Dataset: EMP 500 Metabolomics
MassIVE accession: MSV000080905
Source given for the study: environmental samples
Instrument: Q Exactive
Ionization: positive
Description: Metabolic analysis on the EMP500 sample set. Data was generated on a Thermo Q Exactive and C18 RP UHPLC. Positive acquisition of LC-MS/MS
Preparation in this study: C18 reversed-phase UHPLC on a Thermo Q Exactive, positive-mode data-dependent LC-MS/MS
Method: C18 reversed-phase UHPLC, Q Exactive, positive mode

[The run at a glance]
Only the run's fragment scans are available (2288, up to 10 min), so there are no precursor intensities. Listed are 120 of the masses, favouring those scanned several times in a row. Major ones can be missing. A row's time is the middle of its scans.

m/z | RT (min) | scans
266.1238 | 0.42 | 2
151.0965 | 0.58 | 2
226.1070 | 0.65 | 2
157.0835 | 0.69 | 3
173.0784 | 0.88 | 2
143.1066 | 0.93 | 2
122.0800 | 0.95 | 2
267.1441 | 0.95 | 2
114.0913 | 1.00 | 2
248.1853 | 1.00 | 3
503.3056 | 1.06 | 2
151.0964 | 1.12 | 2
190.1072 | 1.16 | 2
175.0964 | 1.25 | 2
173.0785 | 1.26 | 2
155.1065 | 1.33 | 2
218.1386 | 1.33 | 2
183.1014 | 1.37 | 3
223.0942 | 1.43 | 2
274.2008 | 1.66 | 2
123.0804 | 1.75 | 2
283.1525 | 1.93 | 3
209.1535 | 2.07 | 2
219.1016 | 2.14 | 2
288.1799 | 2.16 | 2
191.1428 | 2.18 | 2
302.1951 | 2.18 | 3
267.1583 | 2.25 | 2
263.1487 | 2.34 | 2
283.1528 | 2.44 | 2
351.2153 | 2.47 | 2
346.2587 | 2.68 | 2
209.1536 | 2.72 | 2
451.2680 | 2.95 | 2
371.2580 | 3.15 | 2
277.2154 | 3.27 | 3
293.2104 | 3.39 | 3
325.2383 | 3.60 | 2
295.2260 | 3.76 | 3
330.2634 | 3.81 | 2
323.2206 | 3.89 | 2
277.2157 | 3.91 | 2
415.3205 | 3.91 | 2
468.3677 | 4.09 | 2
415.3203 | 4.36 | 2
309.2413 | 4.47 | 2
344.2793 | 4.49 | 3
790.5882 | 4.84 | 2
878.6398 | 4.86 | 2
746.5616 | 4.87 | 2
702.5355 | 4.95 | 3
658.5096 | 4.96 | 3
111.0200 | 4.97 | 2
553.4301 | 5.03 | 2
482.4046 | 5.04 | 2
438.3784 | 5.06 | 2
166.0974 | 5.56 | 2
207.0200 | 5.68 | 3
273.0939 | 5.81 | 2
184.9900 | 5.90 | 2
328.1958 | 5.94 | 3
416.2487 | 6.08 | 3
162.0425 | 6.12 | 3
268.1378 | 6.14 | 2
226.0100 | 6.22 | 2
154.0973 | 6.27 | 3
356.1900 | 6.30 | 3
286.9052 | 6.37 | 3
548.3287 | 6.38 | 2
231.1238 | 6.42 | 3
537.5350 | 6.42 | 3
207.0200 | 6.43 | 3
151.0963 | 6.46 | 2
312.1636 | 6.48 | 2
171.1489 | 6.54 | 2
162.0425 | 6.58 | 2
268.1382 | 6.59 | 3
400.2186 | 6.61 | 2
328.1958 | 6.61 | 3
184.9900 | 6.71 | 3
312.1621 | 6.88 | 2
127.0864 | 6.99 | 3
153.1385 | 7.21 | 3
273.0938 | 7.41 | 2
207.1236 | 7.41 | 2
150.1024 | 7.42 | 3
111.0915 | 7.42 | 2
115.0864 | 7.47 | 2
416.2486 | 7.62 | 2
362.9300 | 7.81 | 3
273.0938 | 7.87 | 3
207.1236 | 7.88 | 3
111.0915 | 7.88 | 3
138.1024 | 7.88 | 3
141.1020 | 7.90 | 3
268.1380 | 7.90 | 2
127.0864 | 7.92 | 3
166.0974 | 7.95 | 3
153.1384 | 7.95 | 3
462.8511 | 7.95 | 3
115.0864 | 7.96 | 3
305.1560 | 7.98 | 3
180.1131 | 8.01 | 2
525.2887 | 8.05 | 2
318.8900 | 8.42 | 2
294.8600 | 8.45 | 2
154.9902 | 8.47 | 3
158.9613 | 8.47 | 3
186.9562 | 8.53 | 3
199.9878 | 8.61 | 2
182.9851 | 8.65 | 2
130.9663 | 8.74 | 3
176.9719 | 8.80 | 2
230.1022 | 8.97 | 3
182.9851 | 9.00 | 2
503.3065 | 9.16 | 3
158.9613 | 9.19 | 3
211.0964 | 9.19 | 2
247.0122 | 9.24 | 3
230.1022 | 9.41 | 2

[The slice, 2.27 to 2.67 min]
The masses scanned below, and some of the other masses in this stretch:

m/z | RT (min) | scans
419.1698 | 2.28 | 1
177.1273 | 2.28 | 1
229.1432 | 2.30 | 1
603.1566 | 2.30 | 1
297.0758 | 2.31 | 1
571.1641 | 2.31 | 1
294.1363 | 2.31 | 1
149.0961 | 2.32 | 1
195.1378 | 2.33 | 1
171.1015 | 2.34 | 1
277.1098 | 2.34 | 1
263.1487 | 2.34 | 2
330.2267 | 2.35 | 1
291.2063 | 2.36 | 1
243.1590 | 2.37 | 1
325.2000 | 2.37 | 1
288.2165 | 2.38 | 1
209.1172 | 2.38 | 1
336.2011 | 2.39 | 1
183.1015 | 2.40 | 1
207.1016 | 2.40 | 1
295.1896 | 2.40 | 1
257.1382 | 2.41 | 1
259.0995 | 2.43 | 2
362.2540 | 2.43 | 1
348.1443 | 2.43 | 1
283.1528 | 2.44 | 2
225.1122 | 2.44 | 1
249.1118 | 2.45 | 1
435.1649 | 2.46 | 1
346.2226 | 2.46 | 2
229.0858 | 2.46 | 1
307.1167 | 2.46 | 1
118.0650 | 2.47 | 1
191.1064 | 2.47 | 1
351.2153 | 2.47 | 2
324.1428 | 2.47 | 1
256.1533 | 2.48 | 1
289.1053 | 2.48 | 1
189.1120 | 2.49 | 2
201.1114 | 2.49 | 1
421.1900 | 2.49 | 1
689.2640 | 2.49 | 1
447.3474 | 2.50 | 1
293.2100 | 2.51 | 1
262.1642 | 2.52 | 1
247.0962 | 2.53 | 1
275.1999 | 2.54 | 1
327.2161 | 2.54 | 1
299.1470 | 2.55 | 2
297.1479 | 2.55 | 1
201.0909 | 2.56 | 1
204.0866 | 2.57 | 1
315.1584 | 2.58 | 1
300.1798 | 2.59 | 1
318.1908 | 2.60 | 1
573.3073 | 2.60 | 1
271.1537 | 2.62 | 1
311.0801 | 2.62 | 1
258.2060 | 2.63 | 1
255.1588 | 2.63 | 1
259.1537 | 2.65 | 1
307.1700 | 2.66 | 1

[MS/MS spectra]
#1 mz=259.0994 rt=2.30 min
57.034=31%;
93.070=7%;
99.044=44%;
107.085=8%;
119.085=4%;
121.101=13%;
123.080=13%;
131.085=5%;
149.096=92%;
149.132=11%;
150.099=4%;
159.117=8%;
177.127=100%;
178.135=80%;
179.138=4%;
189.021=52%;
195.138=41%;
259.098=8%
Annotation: Ion formula probably C12H19O4S+. (p = 0.87).
Peak formulas, by exact mass:
- 57.034 C3H5O+
- 93.070 C7H9+
- 99.044 C5H7O2+
- 107.085 C8H11+
- 119.085 C9H11+
- 121.101 C9H13+
- 123.080 C8H11O+
- 131.085 C10H11+
- 149.096 C10H13O+
- 149.132 C11H17+
- 159.117 C12H15+
- 177.127 C12H17O+
- 178.135 C12H18O+•
- 189.021 C7H9O4S+
- 195.138 C12H19O2+
- 259.098 precursor

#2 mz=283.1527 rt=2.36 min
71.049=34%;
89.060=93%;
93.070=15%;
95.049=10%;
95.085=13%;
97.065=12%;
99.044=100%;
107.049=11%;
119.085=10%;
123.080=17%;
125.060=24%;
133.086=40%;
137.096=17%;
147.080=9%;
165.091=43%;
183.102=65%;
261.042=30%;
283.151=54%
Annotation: Mass differences fit C6H10O4 to 137.096. Ranked ion formulas (unconfirmed): C15H23O5+ 0.82. Under C15H23O5+: fragments: 183.102 C10H15O3+, 165.091 C10H13O2+, 147.080 C10H11O+, 137.096 C9H13O+, 133.086 C6H13O3+, 125.060 C7H9O2+, 123.080 C8H11O+, 119.085 C9H11+, 107.049 C7H7O+, 99.044 C5H7O2+, 97.065 C6H9O+, 95.085 C7H11+, 95.049 C6H7O+, 93.070 C7H9+, 89.060 C4H9O2+, 71.049 C4H7O+. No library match.

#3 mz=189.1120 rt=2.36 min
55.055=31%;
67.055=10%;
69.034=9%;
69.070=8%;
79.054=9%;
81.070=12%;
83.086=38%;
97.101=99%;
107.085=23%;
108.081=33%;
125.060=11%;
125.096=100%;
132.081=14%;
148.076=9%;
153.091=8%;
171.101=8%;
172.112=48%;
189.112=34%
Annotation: C9H17O4+; most likely C9H16O4 as [M+H]+. No structure assigned. (p = 0.94). Likely class: Fatty Acyls.
Chance of each structure for C9H16O4 [M+H]+:
- Azelaic acid, O=C(O)CCCCCCCC(=O)O 0.49
- 3-ethylheptanedioic acid, CCC(CCCC(=O)O)CC(=O)O 0.03
- 3,4-dimethylheptanedioic acid, CC(CCC(=O)O)C(C)CC(=O)O 0.03
- none of these 0.45
Peak formulas, by exact mass:
- 55.055 C4H7+
- 67.055 C5H7+
- 69.034 C4H5O+
- 69.070 C5H9+
- 79.054 C6H7+
- 81.070 C6H9+
- 83.086 C6H11+
- 97.101 C7H13+
- 107.085 C8H11+
- 125.060 C7H9O2+
- 125.096 C8H13O+
- 153.091 C9H13O2+
- 171.101 C9H15O3+
- 189.112 precursor

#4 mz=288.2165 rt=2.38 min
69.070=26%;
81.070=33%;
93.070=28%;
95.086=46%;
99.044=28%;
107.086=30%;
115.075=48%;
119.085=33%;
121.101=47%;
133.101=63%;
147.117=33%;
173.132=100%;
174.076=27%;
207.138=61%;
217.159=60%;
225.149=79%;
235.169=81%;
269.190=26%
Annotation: The ion is C15H30NO4+. (p = 0.98).
Peak formulas, by exact mass:
- 69.070 C5H9+
- 81.070 C6H9+
- 93.070 C7H9+
- 95.086 C7H11+
- 99.044 C5H7O2+
- 107.086 C8H11+
- 115.075 C6H11O2+
- 119.085 C9H11+
- 121.101 C9H13+
- 133.101 C10H13+
- 147.117 C11H15+
- 173.132 C13H17+
- 174.076 C7H12NO4+
- 207.138 C13H19O2+
- 217.159 C15H21O+
- 225.149 C13H21O3+
- 235.169 C15H23O2+

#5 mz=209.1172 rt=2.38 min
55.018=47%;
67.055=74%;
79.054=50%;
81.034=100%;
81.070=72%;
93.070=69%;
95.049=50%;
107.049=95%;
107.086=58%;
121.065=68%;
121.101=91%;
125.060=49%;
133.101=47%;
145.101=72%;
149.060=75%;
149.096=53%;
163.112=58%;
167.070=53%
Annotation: The ion is C12H17O3+. (p = 1.00).
Peak formulas, by exact mass:
- 55.018 C3H3O+
- 67.055 C5H7+
- 79.054 C6H7+
- 81.034 C5H5O+
- 81.070 C6H9+
- 93.070 C7H9+
- 95.049 C6H7O+
- 107.049 C7H7O+
- 107.086 C8H11+
- 121.065 C8H9O+
- 121.101 C9H13+
- 125.060 C7H9O2+
- 133.101 C10H13+
- 145.101 C11H13+
- 149.060 C9H9O2+
- 149.096 C10H13O+
- 163.112 C11H15O+
- 167.070 C9H11O3+

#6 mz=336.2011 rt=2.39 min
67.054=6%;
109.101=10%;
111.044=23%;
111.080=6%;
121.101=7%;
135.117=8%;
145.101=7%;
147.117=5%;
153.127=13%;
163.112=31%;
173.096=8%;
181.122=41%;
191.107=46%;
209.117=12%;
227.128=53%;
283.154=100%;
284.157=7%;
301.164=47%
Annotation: A weak lead: MG 12:2;O3, C15H26O7, [M+NH4]+. (p = 0.51).
Peak formulas, by exact mass:
- 67.054 C5H7+
- 109.101 C8H13+
- 111.044 C6H7O2+
- 111.080 C7H11O+
- 121.101 C9H13+
- 135.117 C10H15+
- 145.101 C11H13+
- 147.117 C11H15+
- 153.127 C10H17O+
- 163.112 C11H15O+
- 173.096 C12H13O+
- 181.122 C11H17O2+
- 191.107 C12H15O2+
- 209.117 C12H17O3+
- 227.128 C12H19O4+
- 283.154 C15H23O5+
- 301.164 C15H25O6+

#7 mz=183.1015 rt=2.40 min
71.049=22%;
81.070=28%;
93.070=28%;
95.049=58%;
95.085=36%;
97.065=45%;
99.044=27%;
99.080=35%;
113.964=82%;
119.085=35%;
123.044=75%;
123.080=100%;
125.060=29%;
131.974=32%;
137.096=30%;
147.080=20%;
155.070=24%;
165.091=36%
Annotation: C10H15O3+; most likely C10H14O3 as [M+H]+. No structure assigned. (p = 0.78).
Peak formulas, by exact mass:
- 71.049 C4H7O+
- 81.070 C6H9+
- 93.070 C7H9+
- 95.049 C6H7O+
- 95.085 C7H11+
- 97.065 C6H9O+
- 99.044 C5H7O2+
- 99.080 C6H11O+
- 119.085 C9H11+
- 123.044 C7H7O2+
- 123.080 C8H11O+
- 125.060 C7H9O2+
- 137.096 C9H13O+
- 147.080 C10H11O+
- 155.070 C8H11O3+
- 165.091 C10H13O2+

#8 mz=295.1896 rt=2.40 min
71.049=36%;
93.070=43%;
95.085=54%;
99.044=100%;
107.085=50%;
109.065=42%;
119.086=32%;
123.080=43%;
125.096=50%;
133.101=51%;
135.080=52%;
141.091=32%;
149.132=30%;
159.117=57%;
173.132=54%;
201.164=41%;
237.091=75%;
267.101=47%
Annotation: C17H27O4+; most likely C17H26O4 as [M+H]+. No structure assigned. (p = 0.80).
Peak formulas, by exact mass:
- 71.049 C4H7O+
- 93.070 C7H9+
- 95.085 C7H11+
- 99.044 C5H7O2+
- 107.085 C8H11+
- 109.065 C7H9O+
- 119.086 C9H11+
- 123.080 C8H11O+
- 125.096 C8H13O+
- 133.101 C10H13+
- 135.080 C9H11O+
- 141.091 C8H13O2+
- 149.132 C11H17+
- 159.117 C12H15+
- 173.132 C13H17+
- 201.164 C15H21+

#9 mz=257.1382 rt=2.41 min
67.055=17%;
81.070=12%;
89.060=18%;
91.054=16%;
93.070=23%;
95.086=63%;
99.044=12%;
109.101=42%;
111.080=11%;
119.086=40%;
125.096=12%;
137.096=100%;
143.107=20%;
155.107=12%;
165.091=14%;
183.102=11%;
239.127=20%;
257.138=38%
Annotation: The ion is C13H21O5+. (p = 1.00).
Peak formulas, by exact mass:
- 67.055 C5H7+
- 81.070 C6H9+
- 89.060 C4H9O2+
- 91.054 C7H7+
- 93.070 C7H9+
- 95.086 C7H11+
- 99.044 C5H7O2+
- 109.101 C8H13+
- 111.080 C7H11O+
- 119.086 C9H11+
- 125.096 C8H13O+
- 137.096 C9H13O+
- 143.107 C8H15O2+
- 155.107 C9H15O2+
- 165.091 C10H13O2+
- 183.102 C10H15O3+
- 239.127 C13H19O4+
- 257.138 precursor

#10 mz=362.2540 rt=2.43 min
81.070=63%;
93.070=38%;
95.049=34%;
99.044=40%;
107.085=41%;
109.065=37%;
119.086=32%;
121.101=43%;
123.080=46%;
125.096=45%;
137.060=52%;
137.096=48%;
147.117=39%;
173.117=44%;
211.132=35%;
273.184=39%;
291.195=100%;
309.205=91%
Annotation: C18H36NO6+; most likely C18H32O6 as [M+NH4]+. No structure assigned. (p = 0.93).
Chance of each structure for C18H32O6 [M+NH4]+:
- delta14-9-PhytoF, CCC(O)C=CC(O)C1CC(O)C(CCCCCCCC(=O)O)O1 0.10
- delta14-10-PhytoF, CCC(O)C=CC1OC(C(O)CCCCCCCC(=O)O)CC1O 0.09
- none of these 0.81
Peak formulas, by exact mass:
- 81.070 C6H9+
- 93.070 C7H9+
- 95.049 C6H7O+
- 99.044 C5H7O2+
- 107.085 C8H11+
- 109.065 C7H9O+
- 119.086 C9H11+
- 121.101 C9H13+
- 123.080 C8H11O+
- 125.096 C8H13O+
- 137.060 C8H9O2+
- 137.096 C9H13O+
- 147.117 C11H15+
- 173.117 C9H17O3+
- 273.184 C18H25O2+
- 291.195 C18H27O3+
- 309.205 C18H29O4+

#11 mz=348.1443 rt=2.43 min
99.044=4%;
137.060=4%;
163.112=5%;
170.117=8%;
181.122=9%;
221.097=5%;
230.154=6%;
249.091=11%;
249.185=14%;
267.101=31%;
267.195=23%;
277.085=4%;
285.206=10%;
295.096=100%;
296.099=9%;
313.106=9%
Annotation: C18H22NO6+; most likely C18H18O6 as [M+NH4]+. No structure assigned. (p = 0.95).
Peak formulas, by exact mass:
- 99.044 C5H7O2+
- 137.060 C8H9O2+
- 163.112 C11H15O+
- 170.117 C9H16NO2+
- 181.122 C11H17O2+
- 221.097 C16H13O+
- 230.154 C15H20NO+
- 249.091 C17H13O2+
- 267.101 C17H15O3+
- 277.085 C18H13O3+
- 295.096 C18H15O4+
- 313.106 C18H17O5+

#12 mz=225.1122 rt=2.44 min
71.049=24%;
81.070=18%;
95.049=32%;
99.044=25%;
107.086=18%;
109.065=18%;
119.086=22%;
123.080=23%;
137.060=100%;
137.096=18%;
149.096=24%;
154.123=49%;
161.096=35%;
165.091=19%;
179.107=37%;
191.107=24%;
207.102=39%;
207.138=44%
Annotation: The ion is C12H17O4+. (p = 0.99).
Peak formulas, by exact mass:
- 71.049 C4H7O+
- 81.070 C6H9+
- 95.049 C6H7O+
- 99.044 C5H7O2+
- 107.086 C8H11+
- 109.065 C7H9O+
- 119.086 C9H11+
- 123.080 C8H11O+
- 137.060 C8H9O2+
- 137.096 C9H13O+
- 149.096 C10H13O+
- 161.096 C11H13O+
- 165.091 C10H13O2+
- 179.107 C11H15O2+
- 207.102 C12H15O3+

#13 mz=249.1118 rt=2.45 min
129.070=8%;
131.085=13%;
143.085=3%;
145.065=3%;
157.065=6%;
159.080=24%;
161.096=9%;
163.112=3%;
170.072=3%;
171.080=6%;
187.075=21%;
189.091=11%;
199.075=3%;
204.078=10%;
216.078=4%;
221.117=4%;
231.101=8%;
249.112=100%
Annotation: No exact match. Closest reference: 1-[3-hydroxy-2-(2-hydroxypropan-2-yl)-2,3-dihydro-1-benzofuran-5-yl]ethanone, CC(=O)c1ccc2c(c1)C(O)C(C(C)(C)O)O2 ([M+H-H2O]+ 219.1016), shifted by +30.0106 (+CH2O). That gives C14H17O4+. Treat the relationship as a lead only.
Peak formulas, by exact mass:
- 129.070 C10H9+
- 131.085 C10H11+
- 145.065 C10H9O+
- 157.065 C11H9O+
- 159.080 C11H11O+
- 161.096 C11H13O+
- 163.112 C11H15O+
- 171.080 C12H11O+
- 187.075 C12H11O2+
- 189.091 C12H13O2+
- 199.075 C13H11O2+
- 204.078 C12H12O3+•
- 216.078 C13H12O3+•
- 231.101 C14H15O3+
- 249.112 precursor

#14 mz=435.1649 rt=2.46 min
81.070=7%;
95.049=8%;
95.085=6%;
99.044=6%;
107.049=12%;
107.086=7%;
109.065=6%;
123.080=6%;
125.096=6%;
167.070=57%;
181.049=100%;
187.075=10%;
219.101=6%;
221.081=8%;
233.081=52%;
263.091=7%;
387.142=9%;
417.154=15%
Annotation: C22H27O9+; most likely C22H26O9 as [M+H]+. No structure assigned. (p = 0.95).
Chance of each structure for C22H26O9 [M+H]+:
- Ciwujiatone, COc1cc(C(=O)C2COC(c3cc(OC)c(O)c(OC)c3)C2CO)cc(OC)c1O 0.45
- none of these 0.55
Peak formulas, by exact mass:
- 81.070 C6H9+
- 95.049 C6H7O+
- 95.085 C7H11+
- 99.044 C5H7O2+
- 107.049 C7H7O+
- 107.086 C8H11+
- 109.065 C7H9O+
- 123.080 C8H11O+
- 125.096 C8H13O+
- 167.070 C9H11O3+
- 181.049 C9H9O4+
- 187.075 C12H11O2+
- 219.101 C13H15O3+
- 221.081 C12H13O4+
- 233.081 C13H13O4+
- 263.091 C14H15O5+
- 387.142 C21H23O7+
- 417.154 C22H25O8+

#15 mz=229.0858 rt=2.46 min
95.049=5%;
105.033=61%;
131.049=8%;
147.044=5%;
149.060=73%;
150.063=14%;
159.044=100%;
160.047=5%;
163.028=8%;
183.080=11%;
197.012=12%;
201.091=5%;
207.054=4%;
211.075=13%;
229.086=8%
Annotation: The ion is C14H13O3+. (p = 1.00).
Peak formulas, by exact mass:
- 95.049 C6H7O+
- 105.033 C7H5O+
- 131.049 C9H7O+
- 147.044 C9H7O2+
- 149.060 C9H9O2+
- 159.044 C10H7O2+
- 183.080 C13H11O+
- 201.091 C13H13O2+
- 211.075 C14H11O2+
- 229.086 precursor

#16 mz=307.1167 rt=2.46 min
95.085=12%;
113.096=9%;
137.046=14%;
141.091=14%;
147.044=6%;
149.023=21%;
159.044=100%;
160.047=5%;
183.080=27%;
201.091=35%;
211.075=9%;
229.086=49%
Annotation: C16H19O6+; most likely C16H18O6 as [M+H]+. No structure assigned. (p = 0.78).
Peak formulas, by exact mass:
- 95.085 C7H11+
- 113.096 C7H13O+
- 141.091 C8H13O2+
- 147.044 C9H7O2+
- 149.023 C8H5O3+
- 159.044 C10H7O2+
- 183.080 C13H11O+
- 201.091 C13H13O2+
- 211.075 C14H11O2+
- 229.086 C14H13O3+

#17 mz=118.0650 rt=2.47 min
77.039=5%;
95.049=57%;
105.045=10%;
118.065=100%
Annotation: Ion formula probably C8H8N+.

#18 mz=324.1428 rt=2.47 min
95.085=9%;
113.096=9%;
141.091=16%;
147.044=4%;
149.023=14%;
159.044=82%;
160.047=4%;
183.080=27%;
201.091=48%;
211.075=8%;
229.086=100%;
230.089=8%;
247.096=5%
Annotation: Elutes with scan 16, and the two masses fit one molecule, C16H18O6, as [M+H]+ there and [M+NH4]+ here. So this ion is probably C16H22NO6+.
Peak formulas, by exact mass:
- 95.085 C7H11+
- 113.096 C7H13O+
- 141.091 C8H13O2+
- 147.044 C9H7O2+
- 149.023 C8H5O3+
- 159.044 C10H7O2+
- 183.080 C13H11O+
- 201.091 C13H13O2+
- 211.075 C14H11O2+
- 229.086 C14H13O3+
- 247.096 C14H15O4+

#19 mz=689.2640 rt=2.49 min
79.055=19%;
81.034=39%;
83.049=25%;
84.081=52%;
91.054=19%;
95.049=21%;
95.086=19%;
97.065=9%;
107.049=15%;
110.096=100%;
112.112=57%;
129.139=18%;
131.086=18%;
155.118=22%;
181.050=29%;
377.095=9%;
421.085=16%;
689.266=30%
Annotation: Small ions: 155.118 C8H15N2O+, 131.086 C10H11+, 129.139 C7H17N2+, 112.112 C7H14N+, 110.096 C7H12N+, 97.065 C6H9O+, 95.086 C7H11+, 95.049 C6H7O+, 91.054 C7H7+, 84.081 C5H10N+, 83.049 C5H7O+, 81.034 C5H5O+, 79.055 C6H7+. No confident formula. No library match.

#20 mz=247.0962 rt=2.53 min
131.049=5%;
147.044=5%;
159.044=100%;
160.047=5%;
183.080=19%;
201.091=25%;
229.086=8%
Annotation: C14H15O4+; most likely C14H14O4 as [M+H]+. No structure assigned. (p = 0.93).
Peak formulas, by exact mass:
- 131.049 C9H7O+
- 147.044 C9H7O2+
- 159.044 C10H7O2+
- 183.080 C13H11O+
- 201.091 C13H13O2+
- 229.086 C14H13O3+

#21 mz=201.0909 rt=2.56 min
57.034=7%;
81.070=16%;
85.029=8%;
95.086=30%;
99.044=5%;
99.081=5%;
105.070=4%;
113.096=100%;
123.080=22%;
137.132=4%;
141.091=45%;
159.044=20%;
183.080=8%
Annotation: Ion formula probably C13H13O2+.

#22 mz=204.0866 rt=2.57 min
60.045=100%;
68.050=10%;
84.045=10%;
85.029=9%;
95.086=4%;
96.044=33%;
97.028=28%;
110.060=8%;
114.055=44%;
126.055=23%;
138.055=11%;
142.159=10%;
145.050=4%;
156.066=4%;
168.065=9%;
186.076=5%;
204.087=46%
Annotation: The ion is C8H14NO5+. (p = 1.00).
Peak formulas, by exact mass:
- 60.045 C2H6NO+
- 68.050 C4H6N+
- 84.045 C4H6NO+
- 85.029 C4H5O2+
- 95.086 C7H11+
- 96.044 C5H6NO+
- 97.028 C5H5O2+
- 110.060 C6H8NO+
- 114.055 C5H8NO2+
- 126.055 C6H8NO2+
- 138.055 C7H8NO2+
- 145.050 C6H9O4+
- 156.066 C7H10NO3+
- 168.065 C8H10NO3+
- 186.076 C8H12NO4+
- 204.087 precursor

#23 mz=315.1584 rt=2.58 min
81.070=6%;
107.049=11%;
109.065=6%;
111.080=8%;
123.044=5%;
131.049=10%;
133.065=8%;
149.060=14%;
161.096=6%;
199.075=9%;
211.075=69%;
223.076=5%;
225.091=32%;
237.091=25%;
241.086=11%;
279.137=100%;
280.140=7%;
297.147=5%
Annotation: The ion is C19H23O4+. (p = 1.00).
Peak formulas, by exact mass:
- 81.070 C6H9+
- 107.049 C7H7O+
- 109.065 C7H9O+
- 111.080 C7H11O+
- 123.044 C7H7O2+
- 131.049 C9H7O+
- 133.065 C9H9O+
- 149.060 C9H9O2+
- 161.096 C11H13O+
- 199.075 C13H11O2+
- 211.075 C14H11O2+
- 225.091 C15H13O2+
- 237.091 C16H13O2+
- 241.086 C15H13O3+
- 279.137 C19H19O2+
- 297.147 C19H21O3+

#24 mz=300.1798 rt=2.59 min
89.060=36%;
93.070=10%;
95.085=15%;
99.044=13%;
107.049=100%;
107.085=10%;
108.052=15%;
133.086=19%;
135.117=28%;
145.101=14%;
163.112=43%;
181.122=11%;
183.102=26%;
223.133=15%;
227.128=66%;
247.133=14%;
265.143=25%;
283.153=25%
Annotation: The ion is C15H26NO5+. (p = 1.00).
Peak formulas, by exact mass:
- 89.060 C4H9O2+
- 93.070 C7H9+
- 95.085 C7H11+
- 99.044 C5H7O2+
- 107.049 C7H7O+
- 107.085 C8H11+
- 133.086 C6H13O3+
- 135.117 C10H15+
- 145.101 C11H13+
- 163.112 C11H15O+
- 181.122 C11H17O2+
- 183.102 C10H15O3+
- 223.133 C13H19O3+
- 227.128 C12H19O4+
- 247.133 C15H19O3+
- 265.143 C15H21O4+
- 283.153 C15H23O5+

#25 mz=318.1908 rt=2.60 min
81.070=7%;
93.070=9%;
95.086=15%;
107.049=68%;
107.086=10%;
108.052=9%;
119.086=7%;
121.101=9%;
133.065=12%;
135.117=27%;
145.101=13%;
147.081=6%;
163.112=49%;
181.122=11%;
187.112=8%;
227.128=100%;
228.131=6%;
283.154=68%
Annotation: C15H28NO6+; most likely C15H24O6 as [M+NH4]+. No structure assigned. (p = 0.96).
Peak formulas, by exact mass:
- 81.070 C6H9+
- 93.070 C7H9+
- 95.086 C7H11+
- 107.049 C7H7O+
- 107.086 C8H11+
- 119.086 C9H11+
- 121.101 C9H13+
- 133.065 C9H9O+
- 135.117 C10H15+
- 145.101 C11H13+
- 147.081 C10H11O+
- 163.112 C11H15O+
- 181.122 C11H17O2+
- 187.112 C13H15O+
- 227.128 C12H19O4+
- 283.154 C15H23O5+

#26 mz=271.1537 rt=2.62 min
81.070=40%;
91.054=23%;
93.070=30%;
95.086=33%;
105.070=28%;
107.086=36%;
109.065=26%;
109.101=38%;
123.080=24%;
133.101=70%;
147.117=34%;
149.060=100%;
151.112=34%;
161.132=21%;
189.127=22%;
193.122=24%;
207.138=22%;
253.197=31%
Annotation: The ion is C14H23O5+. (p = 0.90).
Peak formulas, by exact mass:
- 81.070 C6H9+
- 91.054 C7H7+
- 93.070 C7H9+
- 95.086 C7H11+
- 105.070 C8H9+
- 107.086 C8H11+
- 109.065 C7H9O+
- 109.101 C8H13+
- 123.080 C8H11O+
- 133.101 C10H13+
- 147.117 C11H15+
- 149.060 C9H9O2+
- 151.112 C10H15O+
- 161.132 C12H17+
- 189.127 C13H17O+
- 193.122 C12H17O2+
- 207.138 C13H19O2+

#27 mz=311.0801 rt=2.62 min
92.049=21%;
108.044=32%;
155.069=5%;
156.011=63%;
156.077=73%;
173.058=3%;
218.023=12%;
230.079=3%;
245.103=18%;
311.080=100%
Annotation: Sulfadimethoxine, C12H14N4O4S, [M+H]+, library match (level 2). SMILES c1c(NS(=O)(=O)c2ccc(N)cc2)nc(OC)nc1OC Alternative with the same formula: Sulfadoxine (COc1ncnc(NS(=O)(=O)c2ccc(N)cc2)c1OC).
Peak formulas, by exact mass:
- 92.049 C6H6N+
- 108.044 C6H6NO+
- 156.011 C6H6NO2S+
- 156.077 C6H10N3O2+
- 218.023 C6H8N3O4S+
- 245.103 C12H13N4O2+
- 311.080 precursor

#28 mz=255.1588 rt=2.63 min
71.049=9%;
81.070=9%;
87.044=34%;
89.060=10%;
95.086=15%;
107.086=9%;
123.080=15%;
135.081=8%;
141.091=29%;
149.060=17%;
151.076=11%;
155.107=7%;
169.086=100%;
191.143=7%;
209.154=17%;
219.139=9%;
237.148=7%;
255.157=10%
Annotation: The ion is C14H23O4+. (p = 1.00).
Peak formulas, by exact mass:
- 71.049 C4H7O+
- 81.070 C6H9+
- 87.044 C4H7O2+
- 95.086 C7H11+
- 107.086 C8H11+
- 123.080 C8H11O+
- 135.081 C9H11O+
- 141.091 C8H13O2+
- 151.076 C9H11O2+
- 155.107 C9H15O2+
- 169.086 C9H13O3+
- 191.143 C13H19O+
- 209.154 C13H21O2+
- 219.139 C14H19O2+
- 237.148 C14H21O3+
- 255.157 precursor

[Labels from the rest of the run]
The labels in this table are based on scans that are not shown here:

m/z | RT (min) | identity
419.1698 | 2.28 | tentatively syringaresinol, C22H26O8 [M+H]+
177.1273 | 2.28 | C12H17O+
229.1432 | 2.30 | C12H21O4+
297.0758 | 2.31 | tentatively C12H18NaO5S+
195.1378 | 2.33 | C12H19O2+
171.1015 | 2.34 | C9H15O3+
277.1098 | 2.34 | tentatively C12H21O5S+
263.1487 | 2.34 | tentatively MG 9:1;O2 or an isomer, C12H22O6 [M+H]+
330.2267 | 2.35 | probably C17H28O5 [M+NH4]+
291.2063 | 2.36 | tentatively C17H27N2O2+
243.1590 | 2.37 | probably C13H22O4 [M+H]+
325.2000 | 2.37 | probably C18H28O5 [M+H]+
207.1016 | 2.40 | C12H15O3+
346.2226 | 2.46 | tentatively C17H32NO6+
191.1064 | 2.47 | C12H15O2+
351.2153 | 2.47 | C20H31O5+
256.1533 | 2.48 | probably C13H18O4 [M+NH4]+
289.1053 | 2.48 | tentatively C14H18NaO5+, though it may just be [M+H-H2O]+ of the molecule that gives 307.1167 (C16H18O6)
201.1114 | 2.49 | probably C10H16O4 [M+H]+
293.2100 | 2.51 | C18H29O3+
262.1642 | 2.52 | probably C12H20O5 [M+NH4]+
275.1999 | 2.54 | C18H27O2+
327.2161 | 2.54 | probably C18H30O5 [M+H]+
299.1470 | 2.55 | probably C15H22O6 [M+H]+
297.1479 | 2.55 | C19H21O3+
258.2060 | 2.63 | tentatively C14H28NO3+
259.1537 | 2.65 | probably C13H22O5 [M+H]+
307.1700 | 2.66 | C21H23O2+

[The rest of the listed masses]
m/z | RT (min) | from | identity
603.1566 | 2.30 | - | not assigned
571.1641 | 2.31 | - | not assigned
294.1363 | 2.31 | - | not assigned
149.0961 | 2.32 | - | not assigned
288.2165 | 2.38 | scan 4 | C15H30NO4+
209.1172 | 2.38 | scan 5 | C12H17O3+
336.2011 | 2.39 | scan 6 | tentatively MG 12:2;O3, C15H26O7 [M+NH4]+
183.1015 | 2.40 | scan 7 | probably C10H14O3 [M+H]+
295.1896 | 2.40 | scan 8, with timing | probably [M+H-H2O]+ of the molecule that gives 330.2267 (C17H28O5)
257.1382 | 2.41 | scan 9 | C13H21O5+
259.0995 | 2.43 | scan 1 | tentatively C12H19O4S+
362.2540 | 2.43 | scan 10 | probably C18H32O6 [M+NH4]+
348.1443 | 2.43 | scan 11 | probably C18H18O6 [M+NH4]+
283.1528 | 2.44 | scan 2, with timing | probably [M+H-2H2O]+ of the molecule that gives 336.2011 (tentatively MG 12:2;O3)
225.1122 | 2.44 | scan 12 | C12H17O4+
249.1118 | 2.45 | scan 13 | C14H17O4+
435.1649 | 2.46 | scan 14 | probably C22H26O9 [M+H]+
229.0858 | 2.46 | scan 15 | C14H13O3+
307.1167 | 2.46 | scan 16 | probably C16H18O6 [M+H]+
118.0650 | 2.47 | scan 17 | tentatively C8H8N+
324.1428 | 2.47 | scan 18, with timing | probably [M+NH4]+ of the molecule that gives 307.1167 (C16H18O6)
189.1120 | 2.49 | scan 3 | probably C9H16O4 [M+H]+
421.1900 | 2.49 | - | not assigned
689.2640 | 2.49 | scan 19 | not assigned
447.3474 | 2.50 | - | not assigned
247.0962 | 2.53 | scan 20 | probably C14H14O4 [M+H]+
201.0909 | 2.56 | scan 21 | tentatively C13H13O2+
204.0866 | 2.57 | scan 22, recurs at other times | C8H14NO5+ (perhaps background, or a peak's tail)
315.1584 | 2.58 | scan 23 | C19H23O4+
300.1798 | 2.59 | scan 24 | C15H26NO5+
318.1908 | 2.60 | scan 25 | probably C15H24O6 [M+NH4]+
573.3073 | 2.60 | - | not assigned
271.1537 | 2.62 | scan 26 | C14H23O5+
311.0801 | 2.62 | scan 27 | putatively Sulfadimethoxine or an isomer, C12H14N4O4S [M+H]+, often an added standard
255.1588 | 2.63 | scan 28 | C14H23O4+

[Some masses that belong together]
- At 2.35 min, 2 masses probably come from one molecule, C17H28O5: 330.2267 [M+NH4]+ and 295.1896 [M+H-H2O]+.
- At 2.39 min, 2 masses probably come from one molecule, tentatively MG 12:2;O3 (C15H26O7): 336.2011 [M+NH4]+ and 283.1528 [M+H-2H2O]+.
- At 2.46 min, 2 masses probably come from one molecule, C16H18O6: 307.1167 [M+H]+ and 324.1428 [M+NH4]+.